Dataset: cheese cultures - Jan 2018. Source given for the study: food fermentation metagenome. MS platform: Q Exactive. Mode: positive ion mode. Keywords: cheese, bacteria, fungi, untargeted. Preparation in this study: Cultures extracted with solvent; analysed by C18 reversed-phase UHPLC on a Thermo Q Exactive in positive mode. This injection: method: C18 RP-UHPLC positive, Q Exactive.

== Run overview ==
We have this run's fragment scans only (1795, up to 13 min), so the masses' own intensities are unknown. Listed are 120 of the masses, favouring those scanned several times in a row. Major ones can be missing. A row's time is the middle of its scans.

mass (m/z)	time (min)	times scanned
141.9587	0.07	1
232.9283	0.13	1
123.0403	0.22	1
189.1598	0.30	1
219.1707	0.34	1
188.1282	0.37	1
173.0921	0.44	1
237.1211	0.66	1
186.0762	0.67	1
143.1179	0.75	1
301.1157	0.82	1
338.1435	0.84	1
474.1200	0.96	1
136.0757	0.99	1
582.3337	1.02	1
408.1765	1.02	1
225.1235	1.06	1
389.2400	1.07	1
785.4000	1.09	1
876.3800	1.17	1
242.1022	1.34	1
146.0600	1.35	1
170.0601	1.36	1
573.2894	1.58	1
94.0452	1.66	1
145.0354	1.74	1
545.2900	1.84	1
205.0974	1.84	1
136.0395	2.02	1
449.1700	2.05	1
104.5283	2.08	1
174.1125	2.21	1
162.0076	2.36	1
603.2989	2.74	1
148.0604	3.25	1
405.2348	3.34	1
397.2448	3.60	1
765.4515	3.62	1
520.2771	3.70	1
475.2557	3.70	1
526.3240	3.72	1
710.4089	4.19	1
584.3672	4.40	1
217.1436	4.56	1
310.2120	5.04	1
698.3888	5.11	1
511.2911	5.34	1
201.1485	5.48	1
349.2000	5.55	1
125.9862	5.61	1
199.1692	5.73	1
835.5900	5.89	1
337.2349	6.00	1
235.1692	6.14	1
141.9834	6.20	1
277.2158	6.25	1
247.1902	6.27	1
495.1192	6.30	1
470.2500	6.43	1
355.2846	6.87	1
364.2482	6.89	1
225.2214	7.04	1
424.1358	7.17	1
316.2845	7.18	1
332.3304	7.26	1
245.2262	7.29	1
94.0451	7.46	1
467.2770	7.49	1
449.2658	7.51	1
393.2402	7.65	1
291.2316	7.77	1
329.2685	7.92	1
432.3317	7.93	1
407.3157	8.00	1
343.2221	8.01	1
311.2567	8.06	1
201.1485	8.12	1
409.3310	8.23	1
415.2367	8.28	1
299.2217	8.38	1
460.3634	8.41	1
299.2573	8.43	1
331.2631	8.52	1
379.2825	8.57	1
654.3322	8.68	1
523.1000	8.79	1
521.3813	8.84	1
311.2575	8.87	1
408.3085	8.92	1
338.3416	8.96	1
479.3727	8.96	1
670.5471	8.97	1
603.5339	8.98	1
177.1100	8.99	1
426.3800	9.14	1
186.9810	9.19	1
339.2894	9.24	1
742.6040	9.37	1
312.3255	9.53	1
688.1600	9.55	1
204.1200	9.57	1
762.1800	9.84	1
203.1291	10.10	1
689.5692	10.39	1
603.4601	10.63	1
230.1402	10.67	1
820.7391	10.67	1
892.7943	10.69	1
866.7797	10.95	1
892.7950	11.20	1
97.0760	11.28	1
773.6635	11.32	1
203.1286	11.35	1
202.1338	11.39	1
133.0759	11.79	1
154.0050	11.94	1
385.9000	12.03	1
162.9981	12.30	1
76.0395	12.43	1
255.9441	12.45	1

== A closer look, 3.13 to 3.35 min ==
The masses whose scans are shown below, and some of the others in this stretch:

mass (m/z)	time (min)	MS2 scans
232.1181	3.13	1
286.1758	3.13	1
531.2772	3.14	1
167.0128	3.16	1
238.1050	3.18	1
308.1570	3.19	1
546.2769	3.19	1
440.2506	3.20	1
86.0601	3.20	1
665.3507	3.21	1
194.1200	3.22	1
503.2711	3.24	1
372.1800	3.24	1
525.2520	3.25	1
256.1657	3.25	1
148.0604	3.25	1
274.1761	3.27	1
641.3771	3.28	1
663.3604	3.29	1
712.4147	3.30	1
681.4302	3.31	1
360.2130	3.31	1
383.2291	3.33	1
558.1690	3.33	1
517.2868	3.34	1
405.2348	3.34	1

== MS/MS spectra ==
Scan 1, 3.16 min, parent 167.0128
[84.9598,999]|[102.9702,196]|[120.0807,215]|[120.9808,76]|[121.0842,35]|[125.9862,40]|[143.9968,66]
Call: Reads as calcium adduct ion (CaC5H7N2O2+).

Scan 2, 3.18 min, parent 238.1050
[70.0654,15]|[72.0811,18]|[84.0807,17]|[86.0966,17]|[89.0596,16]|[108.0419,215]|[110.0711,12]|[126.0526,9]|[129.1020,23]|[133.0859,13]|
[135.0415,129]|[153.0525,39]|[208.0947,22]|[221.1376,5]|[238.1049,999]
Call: C10H17NNaO4+; most likely C10H17NO4 as [M+Na]+. No structure assigned.
Annotated peaks:
  238.1049 = precursor
  208.0947 = C9H15NNaO3+ (loss of CH2O)
  153.0525 = C6H10NaO3+ (loss of C4H7NO)
  135.0415 = C6H8NaO2+
  133.0859 = C6H13O3+
  126.0526 = C4H9NNaO2+
  108.0419 = C4H7NNaO+
  89.0596 = C4H9O2+
  86.0966 = C5H12N+
  84.0807 = C5H10N+
  72.0811 = C4H10N+
  70.0654 = C4H8N+

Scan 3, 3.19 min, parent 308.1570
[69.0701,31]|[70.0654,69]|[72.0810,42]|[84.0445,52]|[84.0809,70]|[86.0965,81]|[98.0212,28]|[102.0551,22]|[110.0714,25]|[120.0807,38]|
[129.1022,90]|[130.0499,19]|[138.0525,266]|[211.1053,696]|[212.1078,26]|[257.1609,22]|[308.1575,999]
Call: C13H23N3NaO4+; most likely C13H23N3O4 as [M+Na]+. No structure assigned.
Annotated peaks:
  308.1575 = precursor
  211.1053 = C8H16N2NaO3+ (loss of C5H7NO)
  138.0525 = C5H9NNaO2+
  129.1022 = C6H13N2O+
  120.0807 = C8H10N+
  98.0212 = C2H5NNaO2+
  86.0965 = C5H12N+
  84.0809 = C5H10N+
  84.0445 = C4H6NO+
  72.0810 = C4H10N+
  70.0654 = C4H8N+
  69.0701 = C5H9+

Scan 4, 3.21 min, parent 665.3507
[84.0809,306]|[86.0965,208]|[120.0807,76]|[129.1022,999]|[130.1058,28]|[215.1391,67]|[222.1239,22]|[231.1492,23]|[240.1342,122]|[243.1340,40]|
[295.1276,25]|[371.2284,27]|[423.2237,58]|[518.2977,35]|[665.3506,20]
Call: C31H49N6O10+; most likely C31H48N6O10 as [M+H]+. No structure assigned.
Ranked candidates for C31H48N6O10 [M+H]+:
  CCC(C)C(NC(=O)C(N)CCC(=O)O)C(=O)NC(CCC(=O)O)C(=O)NC(CCCCN)C(=O)NC(Cc1ccccc1)C(=O)O (in silico), p=21%
  something else, p=79%
Annotated peaks:
  665.3506 = precursor
  243.1340 = C11H19N2O4+
  240.1342 = C11H18N3O3+
  215.1391 = C10H19N2O3+
  129.1022 = C6H13N2O+
  120.0807 = C8H10N+
  86.0965 = C5H12N+
  84.0809 = C5H10N+

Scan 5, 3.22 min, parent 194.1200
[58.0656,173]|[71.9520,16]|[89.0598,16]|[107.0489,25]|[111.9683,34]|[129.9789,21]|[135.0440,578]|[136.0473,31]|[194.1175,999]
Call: C11H16NO2+; most likely C11H15NO2 as [M+H]+. No structure assigned.
Ranked candidates for C11H15NO2 [M+H]+:
  Butyl 4-aminobenzoate, CCCCOC(=O)c1ccc(N)cc1, p=26%
  pentyl pyridine-4-carboxylate, CCCCCOC(=O)c1ccncc1, p=4%
  something else, p=70%
Annotated peaks:
  194.1175 = precursor
  135.0440 = C8H7O2+ (loss of C3H9N)
  107.0489 = C7H7O+ (loss of C4H9NO)
  58.0656 = C3H8N+

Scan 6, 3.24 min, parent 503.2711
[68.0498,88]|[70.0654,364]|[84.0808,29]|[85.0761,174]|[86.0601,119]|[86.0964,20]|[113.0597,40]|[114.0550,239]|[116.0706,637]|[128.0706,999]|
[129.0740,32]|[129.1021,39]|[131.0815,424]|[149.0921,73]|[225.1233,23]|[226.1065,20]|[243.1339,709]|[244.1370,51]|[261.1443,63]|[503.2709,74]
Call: Tentatively CC(=CC(=O)N(O)CCCC(N)C(=O)OCCC(C)=CC(=O)N(O)CCCC(N)C(=O)O)CCO (C22H38N4O9, [M+H]+). Class: Carboxylic acids and derivatives.
Ranked candidates for C22H38N4O9 [M+H]+:
  CC(=CC(=O)N(O)CCCC(N)C(=O)OCCC(C)=CC(=O)N(O)CCCC(N)C(=O)O)CCO, p=52%
  CC(=CC(=O)N(O)CCCC(N)C(=O)NC(CCCN(O)C(=O)C=C(C)CCO)C(=O)O)CCO (in silico), p=3%
  something else, p=45%
Annotated peaks:
  503.2709 = precursor
  261.1443 = C11H21N2O5+
  243.1339 = C11H19N2O4+
  149.0921 = C5H13N2O3+
  131.0815 = C5H11N2O2+
  128.0706 = C6H10NO2+
  116.0706 = C5H10NO2+
  114.0550 = C5H8NO2+
  113.0597 = C6H9O2+
  86.0601 = C4H8NO+
  85.0761 = C4H9N2+
  70.0654 = C4H8N+
  68.0498 = C4H6N+

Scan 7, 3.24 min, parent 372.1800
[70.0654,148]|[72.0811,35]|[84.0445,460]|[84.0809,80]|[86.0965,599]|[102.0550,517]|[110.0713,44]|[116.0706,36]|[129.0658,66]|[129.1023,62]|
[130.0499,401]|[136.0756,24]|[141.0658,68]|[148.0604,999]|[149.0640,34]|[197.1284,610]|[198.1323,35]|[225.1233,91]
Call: Small ions: 141.0658 C6H9N2O2+, 130.0499 C5H8NO3+, 129.1023 C6H13N2O+, 129.0658 C5H9N2O2+, 102.0550 C4H8NO2+, 86.0965 C5H12N+, 84.0809 C5H10N+, 84.0445 C4H6NO+, 70.0654 C4H8N+. Possible markers: 86.0965 (leucine or isoleucine immonium), 84.0445 (glutamate or glutamine fragment).

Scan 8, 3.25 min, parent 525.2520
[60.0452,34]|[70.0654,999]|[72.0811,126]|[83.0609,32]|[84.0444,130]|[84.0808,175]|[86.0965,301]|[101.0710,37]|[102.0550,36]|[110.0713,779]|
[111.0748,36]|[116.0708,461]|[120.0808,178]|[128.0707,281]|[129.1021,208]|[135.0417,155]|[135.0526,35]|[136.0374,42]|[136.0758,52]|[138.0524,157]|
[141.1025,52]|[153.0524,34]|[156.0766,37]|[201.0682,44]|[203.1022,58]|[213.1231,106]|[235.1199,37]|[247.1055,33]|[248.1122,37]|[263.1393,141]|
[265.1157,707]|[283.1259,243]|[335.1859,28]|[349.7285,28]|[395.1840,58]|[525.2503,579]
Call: Comes out with scan 6, and the two masses fit one molecule, C22H38N4O9, as [M+H]+ there and [M+Na]+ here. That would make the ion C22H38N4NaO9+.
Annotated peaks:
  525.2503 = precursor
  265.1157 = C11H18N2NaO4+
  263.1393 = C14H19N2O3+
  213.1231 = C10H17N2O3+
  203.1022 = C8H15N2O4+
  141.1025 = C7H13N2O+
  138.0524 = C5H9NNaO2+
  136.0758 = C8H10NO+
  136.0374 = C5H7NNaO2+
  135.0417 = C6H8NaO2+
  129.1021 = C6H13N2O+
  128.0707 = C6H10NO2+
  120.0808 = C8H10N+
  116.0708 = C5H10NO2+
  110.0713 = C5H8N3+
  86.0965 = C5H12N+
  84.0808 = C5H10N+
  84.0444 = C4H6NO+
  72.0811 = C4H10N+
  70.0654 = C4H8N+

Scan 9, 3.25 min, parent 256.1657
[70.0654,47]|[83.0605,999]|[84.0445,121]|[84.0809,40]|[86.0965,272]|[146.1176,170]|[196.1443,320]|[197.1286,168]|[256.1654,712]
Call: Composition C12H22N3O3+; not identified further. This ion alone may not settle the call.
Annotated peaks:
  256.1654 = precursor
  197.1286 = C10H17N2O2+ (loss of C2H5NO)
  196.1443 = C10H18N3O+ (loss of C2H4O2)
  146.1176 = C7H16NO2+
  86.0965 = C5H12N+
  84.0445 = C4H6NO+
  83.0605 = C4H7N2+
  70.0654 = C4H8N+

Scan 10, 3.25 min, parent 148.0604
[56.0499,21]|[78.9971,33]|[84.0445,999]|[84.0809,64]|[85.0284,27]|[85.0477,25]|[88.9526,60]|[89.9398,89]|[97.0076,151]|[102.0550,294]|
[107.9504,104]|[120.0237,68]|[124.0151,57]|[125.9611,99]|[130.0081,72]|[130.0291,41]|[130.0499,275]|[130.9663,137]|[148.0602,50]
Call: Tentatively glutamic acid, NC(CCC(=O)O)C(=O)O (C5H9NO4, [M+H]+). This scan alone may not settle the call.
Ranked candidates for C5H9NO4 [M+H]+:
  glutamic acid, NC(CCC(=O)O)C(=O)O, p=66%
  something else, p=34%
Annotated peaks:
  148.0602 = precursor
  130.0499 = C5H8NO3+ (loss of H2O)
  102.0550 = C4H8NO2+ (loss of CH2O2)
  84.0445 = C4H6NO+ (loss of CH2O2 + H2O)

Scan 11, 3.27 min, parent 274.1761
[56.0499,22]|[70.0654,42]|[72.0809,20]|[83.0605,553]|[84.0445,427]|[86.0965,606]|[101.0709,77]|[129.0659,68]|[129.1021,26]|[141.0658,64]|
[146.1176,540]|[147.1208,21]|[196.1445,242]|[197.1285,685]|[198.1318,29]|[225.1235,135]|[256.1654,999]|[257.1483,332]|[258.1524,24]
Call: C12H24N3O4+; most likely C12H23N3O4 as [M+H]+. No structure assigned. Class: Carboxylic acids and derivatives.
Ranked candidates for C12H23N3O4 [M+H]+:
  COC(=O)C(CC(C)C)NC(=O)C(N)CCC(N)=O (in silico), p=18%
  something else, p=82%
Annotated peaks:
  256.1654 = C12H22N3O3+ (loss of H2O)
  225.1235 = C11H17N2O3+
  197.1285 = C10H17N2O2+ (loss of C2H7NO2)
  196.1445 = C10H18N3O+ (loss of C2H6O3)
  146.1176 = C7H16NO2+
  141.0658 = C6H9N2O2+
  129.0659 = C5H9N2O2+
  101.0709 = C4H9N2O+
  86.0965 = C5H12N+
  84.0445 = C4H6NO+
  83.0605 = C4H7N2+
  70.0654 = C4H8N+

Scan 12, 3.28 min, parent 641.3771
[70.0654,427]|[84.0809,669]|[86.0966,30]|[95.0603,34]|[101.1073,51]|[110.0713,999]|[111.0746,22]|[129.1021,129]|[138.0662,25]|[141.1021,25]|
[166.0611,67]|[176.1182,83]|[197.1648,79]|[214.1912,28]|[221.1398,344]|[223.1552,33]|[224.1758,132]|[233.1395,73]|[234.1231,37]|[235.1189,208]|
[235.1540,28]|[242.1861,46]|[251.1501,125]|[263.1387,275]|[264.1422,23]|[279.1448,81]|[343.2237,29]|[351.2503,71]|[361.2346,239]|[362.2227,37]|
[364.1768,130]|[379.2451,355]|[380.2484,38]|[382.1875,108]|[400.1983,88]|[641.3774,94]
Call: [M+H]+ of C32H48N8O6; a weak lead is CCC(C)C(NC(=O)C(N)CCCCN)C(=O)NC(Cc1cnc[nH]1)C(=O)N1CCCC1C(=O)NC(Cc1ccccc1)C(=O)O or something close to it. Class: Polypeptides.
Ranked candidates for C32H48N8O6 [M+H]+:
  CCC(C)C(NC(=O)C(N)CCCCN)C(=O)NC(Cc1cnc[nH]1)C(=O)N1CCCC1C(=O)NC(Cc1ccccc1)C(=O)O, p=24%
  CC(C)CC(NC(=O)C(N)CCCCN)C(=O)NC(Cc1cnc[nH]1)C(=O)N1CCCC1C(=O)NC(Cc1ccccc1)C(=O)O (in silico), p=4%
  something else, p=72%
Annotated peaks:
  641.3774 = precursor
  400.1983 = C20H26N5O4+
  382.1875 = C20H24N5O3+
  379.2451 = C18H31N6O3+
  279.1448 = C13H19N4O3+
  263.1387 = C14H19N2O3+
  242.1861 = C12H24N3O2+
  235.1189 = C11H15N4O2+
  233.1395 = C12H17N4O+
  224.1758 = C12H22N3O+
  197.1648 = C11H21N2O+
  176.1182 = C10H14N3+
  166.0611 = C7H8N3O2+
  129.1021 = C6H13N2O+
  110.0713 = C5H8N3+
  101.1073 = C5H13N2+
  84.0809 = C5H10N+
  70.0654 = C4H8N+

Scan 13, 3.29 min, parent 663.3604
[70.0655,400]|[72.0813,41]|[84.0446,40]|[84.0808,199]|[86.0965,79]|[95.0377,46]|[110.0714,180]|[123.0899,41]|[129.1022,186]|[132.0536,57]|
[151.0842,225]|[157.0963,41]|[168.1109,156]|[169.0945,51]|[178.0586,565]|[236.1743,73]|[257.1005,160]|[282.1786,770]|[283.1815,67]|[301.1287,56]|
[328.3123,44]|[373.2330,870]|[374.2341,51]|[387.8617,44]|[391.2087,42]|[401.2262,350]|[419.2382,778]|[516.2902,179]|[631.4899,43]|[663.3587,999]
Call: Comes out with scan 12, and the two masses fit one molecule, C32H48N8O6, as [M+H]+ there and [M+Na]+ here. [M+Na]+ of C32H48N8O6; a weak lead is CCC(C)C(NC(=O)C(N)CCCCN)C(=O)NC(Cc1cnc[nH]1)C(=O)N1CCCC1C(=O)NC(Cc1ccccc1)C(=O)O or something close to it. Class: Polypeptides. This ion alone may not settle the call.
Annotated peaks:
  663.3587 = precursor
  516.2902 = C23H39N7NaO5+
  301.1287 = C15H17N4O3+
  282.1786 = C12H25N3NaO3+
  178.0586 = C6H9N3NaO2+
  168.1109 = C6H15N3NaO+
  157.0963 = C7H13N2O2+
  151.0842 = C6H12N2NaO+
  132.0536 = C5H7N3Na+
  129.1022 = C6H13N2O+
  123.0899 = C5H12N2Na+
  110.0714 = C5H8N3+
  86.0965 = C5H12N+
  84.0808 = C5H10N+
  84.0446 = C4H6NO+
  72.0813 = C4H10N+
  70.0655 = C4H8N+

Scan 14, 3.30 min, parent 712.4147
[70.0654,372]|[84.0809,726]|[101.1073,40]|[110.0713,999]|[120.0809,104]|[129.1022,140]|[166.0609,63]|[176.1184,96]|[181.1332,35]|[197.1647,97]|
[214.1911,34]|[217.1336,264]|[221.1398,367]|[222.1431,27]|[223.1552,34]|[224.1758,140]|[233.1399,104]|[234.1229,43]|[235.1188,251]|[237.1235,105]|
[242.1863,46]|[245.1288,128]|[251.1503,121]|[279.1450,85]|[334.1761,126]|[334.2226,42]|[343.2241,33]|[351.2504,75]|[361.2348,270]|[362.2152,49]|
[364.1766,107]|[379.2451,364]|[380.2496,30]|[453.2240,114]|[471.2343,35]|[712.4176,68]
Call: Small ions: 129.1022 C6H13N2O+, 120.0809 C8H10N+, 110.0713 C5H8N3+, 84.0809 C5H10N+, 70.0654 C4H8N+. Possible markers: 110.0713 (histidine immonium), 84.0809 (lysine or pipecolate immonium), 70.0654 (proline immonium).

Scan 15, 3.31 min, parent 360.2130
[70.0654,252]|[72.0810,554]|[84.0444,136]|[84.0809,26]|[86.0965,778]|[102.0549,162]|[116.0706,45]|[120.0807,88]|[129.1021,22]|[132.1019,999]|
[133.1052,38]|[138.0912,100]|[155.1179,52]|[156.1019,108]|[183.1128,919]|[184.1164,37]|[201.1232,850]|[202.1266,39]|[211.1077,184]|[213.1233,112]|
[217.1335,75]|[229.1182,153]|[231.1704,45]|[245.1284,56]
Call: [M+H]+ of C16H29N3O6; a weak lead is Glu-Val-Ile, CCC(C)C(NC(=O)C(NC(=O)C(N)CCC(=O)O)C(C)C)C(=O)O or something close to it.
Ranked candidates for C16H29N3O6 [M+H]+:
  Glu-Val-Ile, CCC(C)C(NC(=O)C(NC(=O)C(N)CCC(=O)O)C(C)C)C(=O)O, p=25%
  Glu-Val-Leu, CC(C)CC(NC(=O)C(NC(=O)C(N)CCC(=O)O)C(C)C)C(=O)O, p=13%
  something else, p=62%
Annotated peaks:
  245.1284 = C14H17N2O2+
  231.1704 = C11H23N2O3+
  229.1182 = C10H17N2O4+
  217.1335 = C13H17N2O+
  213.1233 = C10H17N2O3+
  211.1077 = C10H15N2O3+
  201.1232 = C9H17N2O3+
  183.1128 = C9H15N2O2+
  156.1019 = C8H14NO2+
  155.1179 = C8H15N2O+
  138.0912 = C8H12NO+
  132.1019 = C6H14NO2+
  120.0807 = C8H10N+
  116.0706 = C5H10NO2+
  102.0549 = C4H8NO2+
  86.0965 = C5H12N+
  84.0444 = C4H6NO+
  72.0810 = C4H10N+
  70.0654 = C4H8N+

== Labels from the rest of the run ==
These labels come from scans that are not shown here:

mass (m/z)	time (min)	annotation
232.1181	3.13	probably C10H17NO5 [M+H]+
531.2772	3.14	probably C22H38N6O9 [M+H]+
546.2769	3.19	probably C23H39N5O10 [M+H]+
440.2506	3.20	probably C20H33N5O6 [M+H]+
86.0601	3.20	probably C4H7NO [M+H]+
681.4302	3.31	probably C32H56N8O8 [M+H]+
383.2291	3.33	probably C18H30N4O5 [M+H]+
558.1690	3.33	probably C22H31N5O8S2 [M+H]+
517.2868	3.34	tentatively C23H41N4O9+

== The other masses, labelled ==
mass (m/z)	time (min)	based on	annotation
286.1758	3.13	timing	probably [M+H]+ of the molecule that gives 308.1570 (C13H23N3O4)
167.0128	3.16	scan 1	probably a calcium adduct ion
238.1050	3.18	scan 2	probably C10H17NO4 [M+Na]+
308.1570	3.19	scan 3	probably C13H23N3O4 [M+Na]+
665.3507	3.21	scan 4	probably C31H48N6O10 [M+H]+
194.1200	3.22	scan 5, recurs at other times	probably C11H15NO2 [M+H]+ (perhaps background, or a peak's tail)
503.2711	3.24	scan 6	tentatively CC(=CC(=O)N(O)CCCC(N)C(=O)OCCC(C)=CC(=O)N(O)CCCC(N)C(=O)O)CCO, C22H38N4O9 [M+H]+
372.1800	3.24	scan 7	unknown
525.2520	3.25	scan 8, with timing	probably [M+Na]+ of the molecule that gives 503.2711 (C22H38N4O9)
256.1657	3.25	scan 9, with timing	probably [M+H-H2O]+ of the molecule that gives 274.1761 (C12H23N3O4)
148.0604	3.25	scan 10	tentatively glutamic acid, C5H9NO4 [M+H]+
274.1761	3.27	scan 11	probably C12H23N3O4 [M+H]+
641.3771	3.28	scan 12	tentatively CCC(C)C(NC(=O)C(N)CCCCN)C(=O)NC(Cc1cnc[nH]1)C(=O)N1CCCC1C(=O)NC(Cc1ccccc1)C(=O)O or an isomer, C32H48N8O6 [M+H]+
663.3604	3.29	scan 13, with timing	probably [M+Na]+ of the molecule that gives 641.3771 (C32H48N8O6)
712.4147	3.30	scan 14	unknown
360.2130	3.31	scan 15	tentatively Glu-Val-Ile or an isomer, C16H29N3O6 [M+H]+
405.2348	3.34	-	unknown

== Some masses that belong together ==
- At 3.19 min, 2 masses probably come from one molecule, C13H23N3O4: 308.1570 [M+Na]+ and 286.1758 [M+H]+.
- At 3.24 min, 2 masses probably come from one molecule, tentatively CC(=CC(=O)N(O)CCCC(N)C(=O)OCCC(C)=CC(=O)N(O)CCCC(N)C(=O)O)CCO (C22H38N4O9): 503.2711 [M+H]+ and 525.2520 [M+Na]+.
- At 3.27 min, 2 masses probably come from one molecule, C12H23N3O4: 274.1761 [M+H]+ and 256.1657 [M+H-H2O]+.
- At 3.28 min, 2 masses probably come from one molecule, tentatively CCC(C)C(NC(=O)C(N)CCCCN)C(=O)NC(Cc1cnc[nH]1)C(=O)N1CCCC1C(=O)NC(Cc1ccccc1)C(=O)O or an isomer (C32H48N8O6): 641.3771 [M+H]+ and 663.3604 [M+Na]+.